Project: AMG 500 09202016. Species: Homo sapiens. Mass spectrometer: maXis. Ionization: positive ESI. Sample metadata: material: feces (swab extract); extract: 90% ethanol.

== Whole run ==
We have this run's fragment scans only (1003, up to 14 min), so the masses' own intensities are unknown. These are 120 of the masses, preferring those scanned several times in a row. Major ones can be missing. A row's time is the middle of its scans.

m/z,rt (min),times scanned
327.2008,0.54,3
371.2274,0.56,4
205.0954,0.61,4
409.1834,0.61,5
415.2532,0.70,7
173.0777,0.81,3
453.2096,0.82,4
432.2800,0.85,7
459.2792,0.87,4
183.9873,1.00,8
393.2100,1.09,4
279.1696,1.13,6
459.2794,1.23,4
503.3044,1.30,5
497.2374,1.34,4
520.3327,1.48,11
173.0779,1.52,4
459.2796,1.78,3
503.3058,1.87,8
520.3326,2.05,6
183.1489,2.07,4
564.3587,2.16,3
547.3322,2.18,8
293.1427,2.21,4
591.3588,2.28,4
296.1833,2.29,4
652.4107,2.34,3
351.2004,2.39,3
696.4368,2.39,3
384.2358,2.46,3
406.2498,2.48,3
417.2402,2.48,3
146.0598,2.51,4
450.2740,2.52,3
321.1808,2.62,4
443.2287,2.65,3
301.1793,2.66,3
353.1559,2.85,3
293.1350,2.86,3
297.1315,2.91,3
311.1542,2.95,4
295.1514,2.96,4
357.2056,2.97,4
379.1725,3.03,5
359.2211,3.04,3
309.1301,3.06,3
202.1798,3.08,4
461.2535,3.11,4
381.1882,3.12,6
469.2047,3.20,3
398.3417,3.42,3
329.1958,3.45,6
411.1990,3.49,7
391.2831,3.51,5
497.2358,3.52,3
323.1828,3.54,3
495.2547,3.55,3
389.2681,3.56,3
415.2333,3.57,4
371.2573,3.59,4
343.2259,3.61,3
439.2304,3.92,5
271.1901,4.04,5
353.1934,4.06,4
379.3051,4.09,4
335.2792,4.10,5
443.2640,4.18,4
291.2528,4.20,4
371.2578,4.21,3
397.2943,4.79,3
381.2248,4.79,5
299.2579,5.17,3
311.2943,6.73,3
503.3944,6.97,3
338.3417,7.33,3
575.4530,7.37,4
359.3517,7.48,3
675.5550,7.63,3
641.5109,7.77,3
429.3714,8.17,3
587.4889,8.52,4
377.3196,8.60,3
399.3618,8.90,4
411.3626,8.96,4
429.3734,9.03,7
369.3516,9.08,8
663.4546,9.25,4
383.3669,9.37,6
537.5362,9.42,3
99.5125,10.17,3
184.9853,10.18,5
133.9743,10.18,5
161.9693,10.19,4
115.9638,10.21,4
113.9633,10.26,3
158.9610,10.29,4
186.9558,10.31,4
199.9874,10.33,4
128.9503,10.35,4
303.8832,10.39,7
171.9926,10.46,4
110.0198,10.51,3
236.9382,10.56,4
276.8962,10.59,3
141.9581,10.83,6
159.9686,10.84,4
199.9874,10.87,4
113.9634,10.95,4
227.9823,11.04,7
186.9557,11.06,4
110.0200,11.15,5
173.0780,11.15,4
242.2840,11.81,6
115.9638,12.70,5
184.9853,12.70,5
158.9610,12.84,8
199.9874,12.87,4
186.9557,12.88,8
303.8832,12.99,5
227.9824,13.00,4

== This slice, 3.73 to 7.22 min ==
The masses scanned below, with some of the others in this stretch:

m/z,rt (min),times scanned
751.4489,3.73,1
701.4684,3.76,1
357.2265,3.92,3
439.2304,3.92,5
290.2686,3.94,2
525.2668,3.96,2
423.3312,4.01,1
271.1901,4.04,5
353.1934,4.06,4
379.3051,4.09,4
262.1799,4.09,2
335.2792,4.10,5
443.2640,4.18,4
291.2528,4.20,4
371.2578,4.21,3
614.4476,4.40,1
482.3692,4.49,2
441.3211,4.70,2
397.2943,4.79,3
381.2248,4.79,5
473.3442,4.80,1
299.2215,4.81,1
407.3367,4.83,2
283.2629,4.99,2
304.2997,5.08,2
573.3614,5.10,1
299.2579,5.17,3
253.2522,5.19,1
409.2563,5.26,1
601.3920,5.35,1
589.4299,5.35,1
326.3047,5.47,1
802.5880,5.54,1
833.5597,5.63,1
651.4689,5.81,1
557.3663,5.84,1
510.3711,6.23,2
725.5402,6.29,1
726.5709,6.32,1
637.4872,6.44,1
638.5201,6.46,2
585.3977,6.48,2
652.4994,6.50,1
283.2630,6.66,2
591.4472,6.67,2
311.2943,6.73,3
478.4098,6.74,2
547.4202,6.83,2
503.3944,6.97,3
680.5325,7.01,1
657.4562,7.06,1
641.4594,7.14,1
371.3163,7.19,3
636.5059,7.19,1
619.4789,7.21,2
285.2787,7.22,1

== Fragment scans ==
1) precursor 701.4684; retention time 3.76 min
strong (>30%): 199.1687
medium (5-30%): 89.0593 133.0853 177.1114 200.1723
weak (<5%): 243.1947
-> Composition C34H69O14+; not identified further.
Assigned peaks:
  89.0593 = C4H9O2+
  133.0853 = C6H13O3+
  177.1114 = C8H17O4+
  199.1687 = C12H23O2+

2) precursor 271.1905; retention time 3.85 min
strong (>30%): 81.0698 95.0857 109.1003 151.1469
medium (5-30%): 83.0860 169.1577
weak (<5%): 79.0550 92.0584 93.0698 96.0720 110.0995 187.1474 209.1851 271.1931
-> Likely formula C15H26O4 ([M+H]+, ion C15H27O4+).
Assigned peaks:
  81.0698 = C6H9+
  83.0860 = C6H11+
  95.0857 = C7H11+
  109.1003 = C8H13+
  151.1469 = C11H19+
  169.1577 = C11H21O+
  271.1931 = C15H27O4+ (precursor)

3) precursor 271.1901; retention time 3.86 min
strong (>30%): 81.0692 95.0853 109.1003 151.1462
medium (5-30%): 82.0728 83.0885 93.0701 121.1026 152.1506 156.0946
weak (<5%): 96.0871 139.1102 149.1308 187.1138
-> Tentative composition C15H27O4+. A better scan would help confirm this.
Assigned peaks:
  81.0692 = C6H9+
  93.0701 = C7H9+
  95.0853 = C7H11+
  109.1003 = C8H13+

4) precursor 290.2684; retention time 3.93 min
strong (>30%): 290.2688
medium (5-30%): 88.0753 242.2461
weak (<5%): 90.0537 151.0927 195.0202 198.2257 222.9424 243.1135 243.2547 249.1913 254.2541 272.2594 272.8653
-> Composition C16H36NO3+; not identified further. A better scan would help confirm this.
Assigned peaks:
  88.0753 = C4H10NO+
  242.2461 = C15H32NO+ (CH4O2 lost)
  272.2594 = C16H34NO2+ (H2O lost)
  290.2688 = C16H36NO3+ (precursor)

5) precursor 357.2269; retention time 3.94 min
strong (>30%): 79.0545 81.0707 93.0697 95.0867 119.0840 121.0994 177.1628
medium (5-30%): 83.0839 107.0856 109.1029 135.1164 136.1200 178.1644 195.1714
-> Tentative composition C19H33O6+. A better scan would help confirm this.

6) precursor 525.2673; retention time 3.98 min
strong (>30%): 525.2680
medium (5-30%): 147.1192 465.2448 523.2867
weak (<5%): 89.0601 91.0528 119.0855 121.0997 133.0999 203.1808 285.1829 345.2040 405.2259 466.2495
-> Tentative composition C25H42NaO10+. A better scan would help confirm this.
Assigned peaks:
  89.0601 = C4H9O2+
  119.0855 = C9H11+
  345.2040 = C19H30NaO4+
  465.2448 = C23H38NaO8+ (C2H4O2 lost)
  525.2680 = C25H42NaO10+ (precursor)

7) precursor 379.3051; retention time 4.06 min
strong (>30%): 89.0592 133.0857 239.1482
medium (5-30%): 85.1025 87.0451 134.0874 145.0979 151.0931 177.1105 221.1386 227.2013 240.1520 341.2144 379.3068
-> Tentative composition C20H43O6+. A better scan would help confirm this.
Assigned peaks:
  89.0592 = C4H9O2+
  133.0857 = C6H13O3+
  221.1386 = C10H21O5+
  239.1482 = C10H23O6+
  379.3068 = C20H43O6+ (precursor)
Chance of each structure for C20H42O6 [M+H]+:
  2-[2-[2-[2-(2-decoxyethoxy)ethoxy]ethoxy]ethoxy]ethanol, CCCCCCCCCCOCCOCCOCCOCCOCCO 0.26
  CC(C)CCCCCCCOCCOCCOCCOCCOCCO 0.10
  CCCCCCC(C)CCOCCOCCOCCOCCOCCO 0.07
  CCCCCCCC(C)COCCOCCOCCOCCOCCO 0.03
  CCCCCC(CC)CCOCCOCCOCCOCCOCCO 0.03
  none of these 0.51

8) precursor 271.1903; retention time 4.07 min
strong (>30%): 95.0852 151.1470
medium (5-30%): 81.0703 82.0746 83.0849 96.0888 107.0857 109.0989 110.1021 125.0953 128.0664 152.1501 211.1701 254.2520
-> Likely formula C15H26O4 ([M+H]+, ion C15H27O4+).
Assigned peaks:
  81.0703 = C6H9+
  83.0849 = C6H11+
  95.0852 = C7H11+
  107.0857 = C8H11+
  125.0953 = C8H13O+
  151.1470 = C11H19+
  211.1701 = C13H23O2+ (C2H4O2 lost)
Chance of each structure for C15H26O4 [M+H]+:
  [(Z)-2-acetyloxyundec-5-enyl] acetate, CCCCCC=CCCC(COC(C)=O)OC(C)=O 0.08
  CC(=O)OCCC1C(C)(C)CCCC1(C)OC(C)=O 0.04
  CCCCCC=CCC(CCOC(C)=O)OC(C)=O (in silico) 0.03
  none of these 0.85

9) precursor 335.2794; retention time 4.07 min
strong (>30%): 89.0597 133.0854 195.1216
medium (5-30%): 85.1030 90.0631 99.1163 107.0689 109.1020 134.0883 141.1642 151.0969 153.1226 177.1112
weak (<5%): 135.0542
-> [M+H]+ of C18H38O5; a weak lead is 2-[2-[2-(2-decoxyethoxy)ethoxy]ethoxy]ethanol, CCCCCCCCCCOCCOCCOCCOCCO or something close to it.
Assigned peaks:
  99.1163 = C7H15+
  109.1020 = C8H13+
  141.1642 = C10H21+
  151.0969 = C6H15O4+
  195.1216 = C8H19O5+

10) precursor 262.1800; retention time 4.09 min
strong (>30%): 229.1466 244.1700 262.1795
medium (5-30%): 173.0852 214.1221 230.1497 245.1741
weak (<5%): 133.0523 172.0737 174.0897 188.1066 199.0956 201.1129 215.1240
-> Likely formula C16H23NO2 ([M+H]+, ion C16H24NO2+). A better scan would help confirm this.
Assigned peaks:
  214.1221 = C14H16NO+
  229.1466 = C15H19NO+•
  244.1700 = C16H22NO+ (H2O lost)
  262.1795 = C16H24NO2+ (precursor)

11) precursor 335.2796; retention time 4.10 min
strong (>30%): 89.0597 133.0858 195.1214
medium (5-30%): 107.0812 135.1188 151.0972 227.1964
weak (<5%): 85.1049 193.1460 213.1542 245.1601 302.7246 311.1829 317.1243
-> [M+H]+ of C18H38O5; a weak lead is 2-[2-[2-(2-decoxyethoxy)ethoxy]ethoxy]ethanol, CCCCCCCCCCOCCOCCOCCOCCO or something close to it.
Assigned peaks:
  151.0972 = C6H15O4+
  195.1214 = C8H19O5+

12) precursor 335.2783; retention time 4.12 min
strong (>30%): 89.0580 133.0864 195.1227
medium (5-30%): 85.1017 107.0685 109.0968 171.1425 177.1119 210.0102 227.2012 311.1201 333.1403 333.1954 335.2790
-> Likely formula C18H38O5 ([M+H]+, ion C18H39O5+). A better scan would help confirm this.
Assigned peaks:
  85.1017 = C6H13+
  195.1227 = C8H19O5+
  335.2790 = C18H39O5+ (precursor)
Chance of each structure for C18H38O5 [M+H]+:
  2-[2-[2-(2-decoxyethoxy)ethoxy]ethoxy]ethanol, CCCCCCCCCCOCCOCCOCCOCCO 0.27
  2-[2-[2-[2-(3-methylnonoxy)ethoxy]ethoxy]ethoxy]ethanol, CCCCCCC(C)CCOCCOCCOCCOCCO 0.05
  2-[2-[2-[2-(2-methylnonoxy)ethoxy]ethoxy]ethoxy]ethanol, CCCCCCCC(C)COCCOCCOCCOCCO 0.05
  2-[2-[2-[2-(6-methylnonoxy)ethoxy]ethoxy]ethoxy]ethanol, CCCC(C)CCCCCOCCOCCOCCOCCO 0.03
  2-[2-[2-[2-(4-methylnonoxy)ethoxy]ethoxy]ethoxy]ethanol, CCCCCC(C)CCCOCCOCCOCCOCCO 0.03
  none of these 0.57

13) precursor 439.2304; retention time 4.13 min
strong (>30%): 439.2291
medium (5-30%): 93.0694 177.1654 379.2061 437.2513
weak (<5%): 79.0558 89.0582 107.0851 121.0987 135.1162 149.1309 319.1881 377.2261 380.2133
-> Likely formula C21H36O8 ([M+Na]+, ion C21H36NaO8+).
Assigned peaks:
  93.0694 = C7H9+
  107.0851 = C8H11+
  135.1162 = C10H15+
  379.2061 = C19H32NaO6+ (C2H4O2 lost)
  439.2291 = C21H36NaO8+ (precursor)

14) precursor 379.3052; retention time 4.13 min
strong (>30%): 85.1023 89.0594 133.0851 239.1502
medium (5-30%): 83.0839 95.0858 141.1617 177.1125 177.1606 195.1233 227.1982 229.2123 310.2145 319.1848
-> Likely formula C20H42O6 ([M+H]+, ion C20H43O6+).
Assigned peaks:
  89.0594 = C4H9O2+
  95.0858 = C7H11+
  133.0851 = C6H13O3+
  177.1125 = C8H17O4+
  195.1233 = C8H19O5+
Chance of each structure for C20H42O6 [M+H]+:
  2-[2-[2-[2-(2-decoxyethoxy)ethoxy]ethoxy]ethoxy]ethanol, CCCCCCCCCCOCCOCCOCCOCCOCCO 0.38
  CCCCCCC(C)CCOCCOCCOCCOCCOCCO 0.06
  CC(C)CCCCCCCOCCOCCOCCOCCOCCO 0.05
  none of these 0.51

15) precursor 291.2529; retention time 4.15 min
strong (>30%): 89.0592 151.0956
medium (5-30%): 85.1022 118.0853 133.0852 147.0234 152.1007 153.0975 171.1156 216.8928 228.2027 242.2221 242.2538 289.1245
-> Likely formula C16H34O4 ([M+H]+, ion C16H35O4+). A better scan would help confirm this.
Assigned peaks:
  151.0956 = C6H15O4+
Chance of each structure for C16H34O4 [M+H]+:
  2-[2-(2-decoxyethoxy)ethoxy]ethanol, CCCCCCCCCCOCCOCCOCCO 0.44
  2-[2-(2-decan-2-yloxyethoxy)ethoxy]ethanol, CCCCCCCCC(C)OCCOCCOCCO 0.13
  2-[2-(2-decan-3-yloxyethoxy)ethoxy]ethanol, CCCCCCCC(CC)OCCOCCOCCO 0.04
  none of these 0.39

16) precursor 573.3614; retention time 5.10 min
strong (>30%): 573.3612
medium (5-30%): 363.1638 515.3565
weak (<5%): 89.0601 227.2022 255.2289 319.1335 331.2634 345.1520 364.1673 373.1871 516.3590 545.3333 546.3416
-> Likely formula C28H54O10 ([M+Na]+, ion C28H54NaO10+).
Assigned peaks:
  89.0601 = C4H9O2+
  345.1520 = C14H26NaO8+
  573.3612 = C28H54NaO10+ (precursor)
Chance of each structure for C28H54O10 [M+Na]+:
  CCCCCCCCCCCCCC(=O)OCCOCCOCCOCCOCCOCCOCC(=O)O (in silico) 0.22
  none of these 0.78

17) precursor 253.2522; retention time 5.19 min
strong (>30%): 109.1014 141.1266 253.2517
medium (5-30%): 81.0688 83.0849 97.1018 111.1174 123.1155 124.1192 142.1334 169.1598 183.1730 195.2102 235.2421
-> Composition C17H33O+; not identified further.
Assigned peaks:
  81.0688 = C6H9+
  83.0849 = C6H11+
  97.1018 = C7H13+
  109.1014 = C8H13+
  111.1174 = C8H15+
  141.1266 = C9H17O+
  183.1730 = C12H23O+ (C5H10 lost)
  195.2102 = C14H27+ (C3H6O lost)
  235.2421 = C17H31+ (H2O lost)
  253.2517 = C17H33O+ (precursor)

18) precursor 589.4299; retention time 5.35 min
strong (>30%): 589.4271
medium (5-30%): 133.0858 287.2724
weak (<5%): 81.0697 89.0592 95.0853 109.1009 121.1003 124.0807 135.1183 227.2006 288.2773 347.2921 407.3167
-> Likely formula C30H62O9 ([M+Na]+, ion C30H62NaO9+). Another ion of the same compound would help confirm this.
Assigned peaks:
  81.0697 = C6H9+
  89.0592 = C4H9O2+
  95.0853 = C7H11+
  109.1009 = C8H13+
  121.1003 = C9H13+
  133.0858 = C6H13O3+
  227.2006 = C14H27O2+
  589.4271 = C30H62NaO9+ (precursor)

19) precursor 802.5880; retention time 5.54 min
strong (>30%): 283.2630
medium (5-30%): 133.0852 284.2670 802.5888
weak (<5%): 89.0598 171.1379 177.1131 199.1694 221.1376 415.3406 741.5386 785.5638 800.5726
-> Likely formula C40H80O14 ([M+NH4]+, ion C40H84NO14+). Class: Fatty Acyls.
Assigned peaks:
  133.0852 = C6H13O3+
  199.1694 = C12H23O2+
  283.2630 = C18H35O2+
  785.5638 = C40H81O14+ (NH3 lost)
  802.5888 = C40H84NO14+ (precursor)
Chance of each structure for C40H80O14 [M+NH4]+:
  CCCCCCCCCCCCCCCC(=O)OCCOCCOCCOCCOCCOCCOCCOCCOCCOCCOCCOCCO 0.55
  none of these 0.45

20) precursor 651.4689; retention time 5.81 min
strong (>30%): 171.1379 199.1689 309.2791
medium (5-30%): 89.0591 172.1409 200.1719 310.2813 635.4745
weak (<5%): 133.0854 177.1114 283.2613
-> Likely formula C34H66O11 ([M+H]+, ion C34H67O11+).
Assigned peaks:
  89.0591 = C4H9O2+
  133.0854 = C6H13O3+
  171.1379 = C10H19O2+
  199.1689 = C12H23O2+
  309.2791 = C20H37O2+
Chance of each structure for C34H66O11 [M+H]+:
  CCCCCCCCCC(=O)OCCOCCOCCOCCOCCOCCOCCOCCOC(=O)CCCCCCC 0.19
  CCCCCCCCC=CCCCCCCCC(=O)OCCOCCOCCOCCOCCOCCOCCOCCOO (in silico) 0.03
  CCCCCCC(O)CC=CCCCCCCCC(=O)OCCOCCOCCOCCOCCOCCOCCOCCO (in silico) 0.03
  none of these 0.75

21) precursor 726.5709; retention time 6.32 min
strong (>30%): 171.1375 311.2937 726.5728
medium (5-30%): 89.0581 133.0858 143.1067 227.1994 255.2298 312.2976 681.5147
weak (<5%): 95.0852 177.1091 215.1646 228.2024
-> Likely formula C38H76O11 ([M+NH4]+, ion C38H80NO11+).
Assigned peaks:
  143.1067 = C8H15O2+
  171.1375 = C10H19O2+
  227.1994 = C14H27O2+
  255.2298 = C16H31O2+
  311.2937 = C20H39O2+
  681.5147 = C36H73O11+ (C2H7N lost)
  726.5728 = C38H80NO11+ (precursor)
Chance of each structure for C38H76O11 [M+NH4]+:
  CCCCCCCCCCCCCCCCCC(=O)OCCOCCOCCOCCOCCOCCOCCOCCOCCOCC 0.49
  CCCCCCCCCCCCOCCOCCOCCOCCOCCOCCOCCOCCOCCOC(=O)CCCCCCC 0.10
  CCCCCCCCC=CCCCCCCCCOCCOCCOCCOCCOCCOCCOCCOCCOCCOCCO 0.09
  CCCCCCCCCCCC(=O)OCCOCCOCCOCCOCCOCCOCCOCCOCCOCCCCCCCC 0.03
  none of these 0.29

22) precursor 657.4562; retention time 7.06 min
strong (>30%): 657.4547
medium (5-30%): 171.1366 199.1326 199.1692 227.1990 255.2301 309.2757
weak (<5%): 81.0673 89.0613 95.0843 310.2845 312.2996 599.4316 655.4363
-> Likely formula C34H66O10 ([M+Na]+, ion C34H66NaO10+). A better scan would help confirm this.
Assigned peaks:
  95.0843 = C7H11+
  171.1366 = C10H19O2+
  199.1326 = C11H19O3+
  199.1692 = C12H23O2+
  227.1990 = C14H27O2+
  255.2301 = C16H31O2+
  309.2757 = C18H38NaO2+
  657.4547 = C34H66NaO10+ (precursor)
Chance of each structure for C34H66O10 [M+Na]+:
  CCCCCCCCCCCC(=O)OCCOCCOCCOCCOCCOCCOCCOC(=O)CCCCCCC 0.39
  CCCCCCCCCCCC(=O)OCCOCCOCCOCCOCCOCCOCCOC(=O)C(CC)CCCC 0.19
  none of these 0.42

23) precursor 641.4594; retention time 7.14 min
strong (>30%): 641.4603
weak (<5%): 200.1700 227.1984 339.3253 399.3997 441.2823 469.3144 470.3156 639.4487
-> Composition C34H66NaO9+; not identified further. A better scan would help confirm this.

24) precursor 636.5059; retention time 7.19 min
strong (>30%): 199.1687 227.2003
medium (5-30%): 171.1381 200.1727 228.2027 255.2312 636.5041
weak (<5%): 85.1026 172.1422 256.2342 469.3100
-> [M+NH4]+ of C34H66O9; a weak lead is CCCCCCCCCCCC(=O)OCCOCCOCCOCCOCCOCCOC(=O)CCCCCCCCC or something close to it.
Assigned peaks:
  171.1381 = C10H19O2+
  199.1687 = C12H23O2+
  227.2003 = C14H27O2+
  255.2312 = C16H31O2+
  636.5041 = C34H70NO9+ (precursor)

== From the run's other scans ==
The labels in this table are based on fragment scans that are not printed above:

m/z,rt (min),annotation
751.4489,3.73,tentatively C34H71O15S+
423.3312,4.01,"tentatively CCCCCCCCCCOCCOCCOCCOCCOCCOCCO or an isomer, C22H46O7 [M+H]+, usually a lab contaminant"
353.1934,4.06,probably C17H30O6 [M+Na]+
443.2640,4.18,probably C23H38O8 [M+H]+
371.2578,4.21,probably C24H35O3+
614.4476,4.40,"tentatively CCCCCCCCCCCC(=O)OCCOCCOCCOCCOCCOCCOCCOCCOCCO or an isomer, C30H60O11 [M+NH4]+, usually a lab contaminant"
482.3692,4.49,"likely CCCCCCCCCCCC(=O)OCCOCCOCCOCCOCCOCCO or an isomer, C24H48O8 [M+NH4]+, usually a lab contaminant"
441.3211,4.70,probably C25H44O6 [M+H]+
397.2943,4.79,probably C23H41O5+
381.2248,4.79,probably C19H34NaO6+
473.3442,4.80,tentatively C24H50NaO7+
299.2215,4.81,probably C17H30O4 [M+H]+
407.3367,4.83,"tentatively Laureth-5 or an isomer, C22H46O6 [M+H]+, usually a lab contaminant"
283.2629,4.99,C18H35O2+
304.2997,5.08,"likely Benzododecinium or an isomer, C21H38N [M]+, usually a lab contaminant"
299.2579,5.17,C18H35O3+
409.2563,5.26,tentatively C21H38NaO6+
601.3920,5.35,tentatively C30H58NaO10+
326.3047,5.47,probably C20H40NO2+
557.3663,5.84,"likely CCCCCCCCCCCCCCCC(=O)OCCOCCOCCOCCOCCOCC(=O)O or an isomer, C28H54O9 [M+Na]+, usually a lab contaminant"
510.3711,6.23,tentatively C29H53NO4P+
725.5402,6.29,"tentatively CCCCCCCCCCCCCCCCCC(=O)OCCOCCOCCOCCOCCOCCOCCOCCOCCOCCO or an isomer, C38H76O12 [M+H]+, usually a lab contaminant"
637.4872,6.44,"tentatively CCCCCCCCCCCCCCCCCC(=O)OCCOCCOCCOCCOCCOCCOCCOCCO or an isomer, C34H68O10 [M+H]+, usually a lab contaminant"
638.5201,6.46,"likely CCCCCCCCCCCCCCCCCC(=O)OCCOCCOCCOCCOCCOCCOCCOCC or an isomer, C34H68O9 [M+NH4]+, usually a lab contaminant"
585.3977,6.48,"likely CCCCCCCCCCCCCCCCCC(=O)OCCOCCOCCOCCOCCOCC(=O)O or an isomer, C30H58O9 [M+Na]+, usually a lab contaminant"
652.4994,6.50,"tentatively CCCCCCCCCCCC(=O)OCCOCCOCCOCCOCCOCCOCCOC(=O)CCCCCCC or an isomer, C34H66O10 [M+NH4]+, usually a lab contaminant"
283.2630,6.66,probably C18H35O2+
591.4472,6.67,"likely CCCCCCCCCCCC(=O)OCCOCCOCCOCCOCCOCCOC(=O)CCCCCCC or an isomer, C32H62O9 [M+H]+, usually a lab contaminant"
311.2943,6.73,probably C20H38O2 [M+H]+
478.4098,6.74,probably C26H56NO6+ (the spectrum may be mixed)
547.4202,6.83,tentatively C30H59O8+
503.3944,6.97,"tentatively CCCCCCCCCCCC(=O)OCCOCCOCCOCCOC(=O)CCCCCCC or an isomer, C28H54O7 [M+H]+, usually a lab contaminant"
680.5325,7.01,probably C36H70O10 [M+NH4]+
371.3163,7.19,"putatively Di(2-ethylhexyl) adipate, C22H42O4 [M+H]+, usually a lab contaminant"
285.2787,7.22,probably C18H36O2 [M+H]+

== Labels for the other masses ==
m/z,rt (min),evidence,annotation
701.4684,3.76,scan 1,C34H69O14+
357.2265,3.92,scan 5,tentatively C19H33O6+
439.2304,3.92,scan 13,probably C21H36O8 [M+Na]+
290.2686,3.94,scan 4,probably C16H36NO3+
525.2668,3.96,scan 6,tentatively C25H42NaO10+
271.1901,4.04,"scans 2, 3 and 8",probably C15H26O4 [M+H]+
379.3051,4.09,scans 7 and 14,"probably C20H42O6 [M+H]+, in a PEG-type series, so probably a contaminant"
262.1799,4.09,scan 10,probably C16H23NO2 [M+H]+
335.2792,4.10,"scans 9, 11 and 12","tentatively 2-[2-[2-(2-decoxyethoxy)ethoxy]ethoxy]ethanol or an isomer, C18H38O5 [M+H]+, usually a lab contaminant"
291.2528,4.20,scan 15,"probably C16H34O4 [M+H]+, in a PEG-type series, so probably a contaminant"
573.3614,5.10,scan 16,probably C28H54O10 [M+Na]+
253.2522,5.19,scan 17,C17H33O+
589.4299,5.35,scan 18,probably C30H62O9 [M+Na]+
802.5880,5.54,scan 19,probably C40H80O14 [M+NH4]+
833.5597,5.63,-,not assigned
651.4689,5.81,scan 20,probably C34H66O11 [M+H]+
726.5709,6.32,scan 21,probably C38H76O11 [M+NH4]+
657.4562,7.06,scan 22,probably C34H66O10 [M+Na]+
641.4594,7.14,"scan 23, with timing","probably [M+Na]+ of the molecule that gives 636.5059 (C34H66O9), usually a lab contaminant"
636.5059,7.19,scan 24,"tentatively CCCCCCCCCCCC(=O)OCCOCCOCCOCCOCCOCCOC(=O)CCCCCCCCC or an isomer, C34H66O9 [M+NH4]+, usually a lab contaminant"
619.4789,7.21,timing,"probably [M+H]+ of the molecule that gives 636.5059 (C34H66O9), usually a lab contaminant"

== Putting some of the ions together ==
- At 7.19 min, 3 masses probably come from one molecule, tentatively CCCCCCCCCCCC(=O)OCCOCCOCCOCCOCCOCCOC(=O)CCCCCCCCC or an isomer (C34H66O9), usually a lab contaminant: 636.5059 [M+NH4]+, 619.4789 [M+H]+ and 641.4594 [M+Na]+.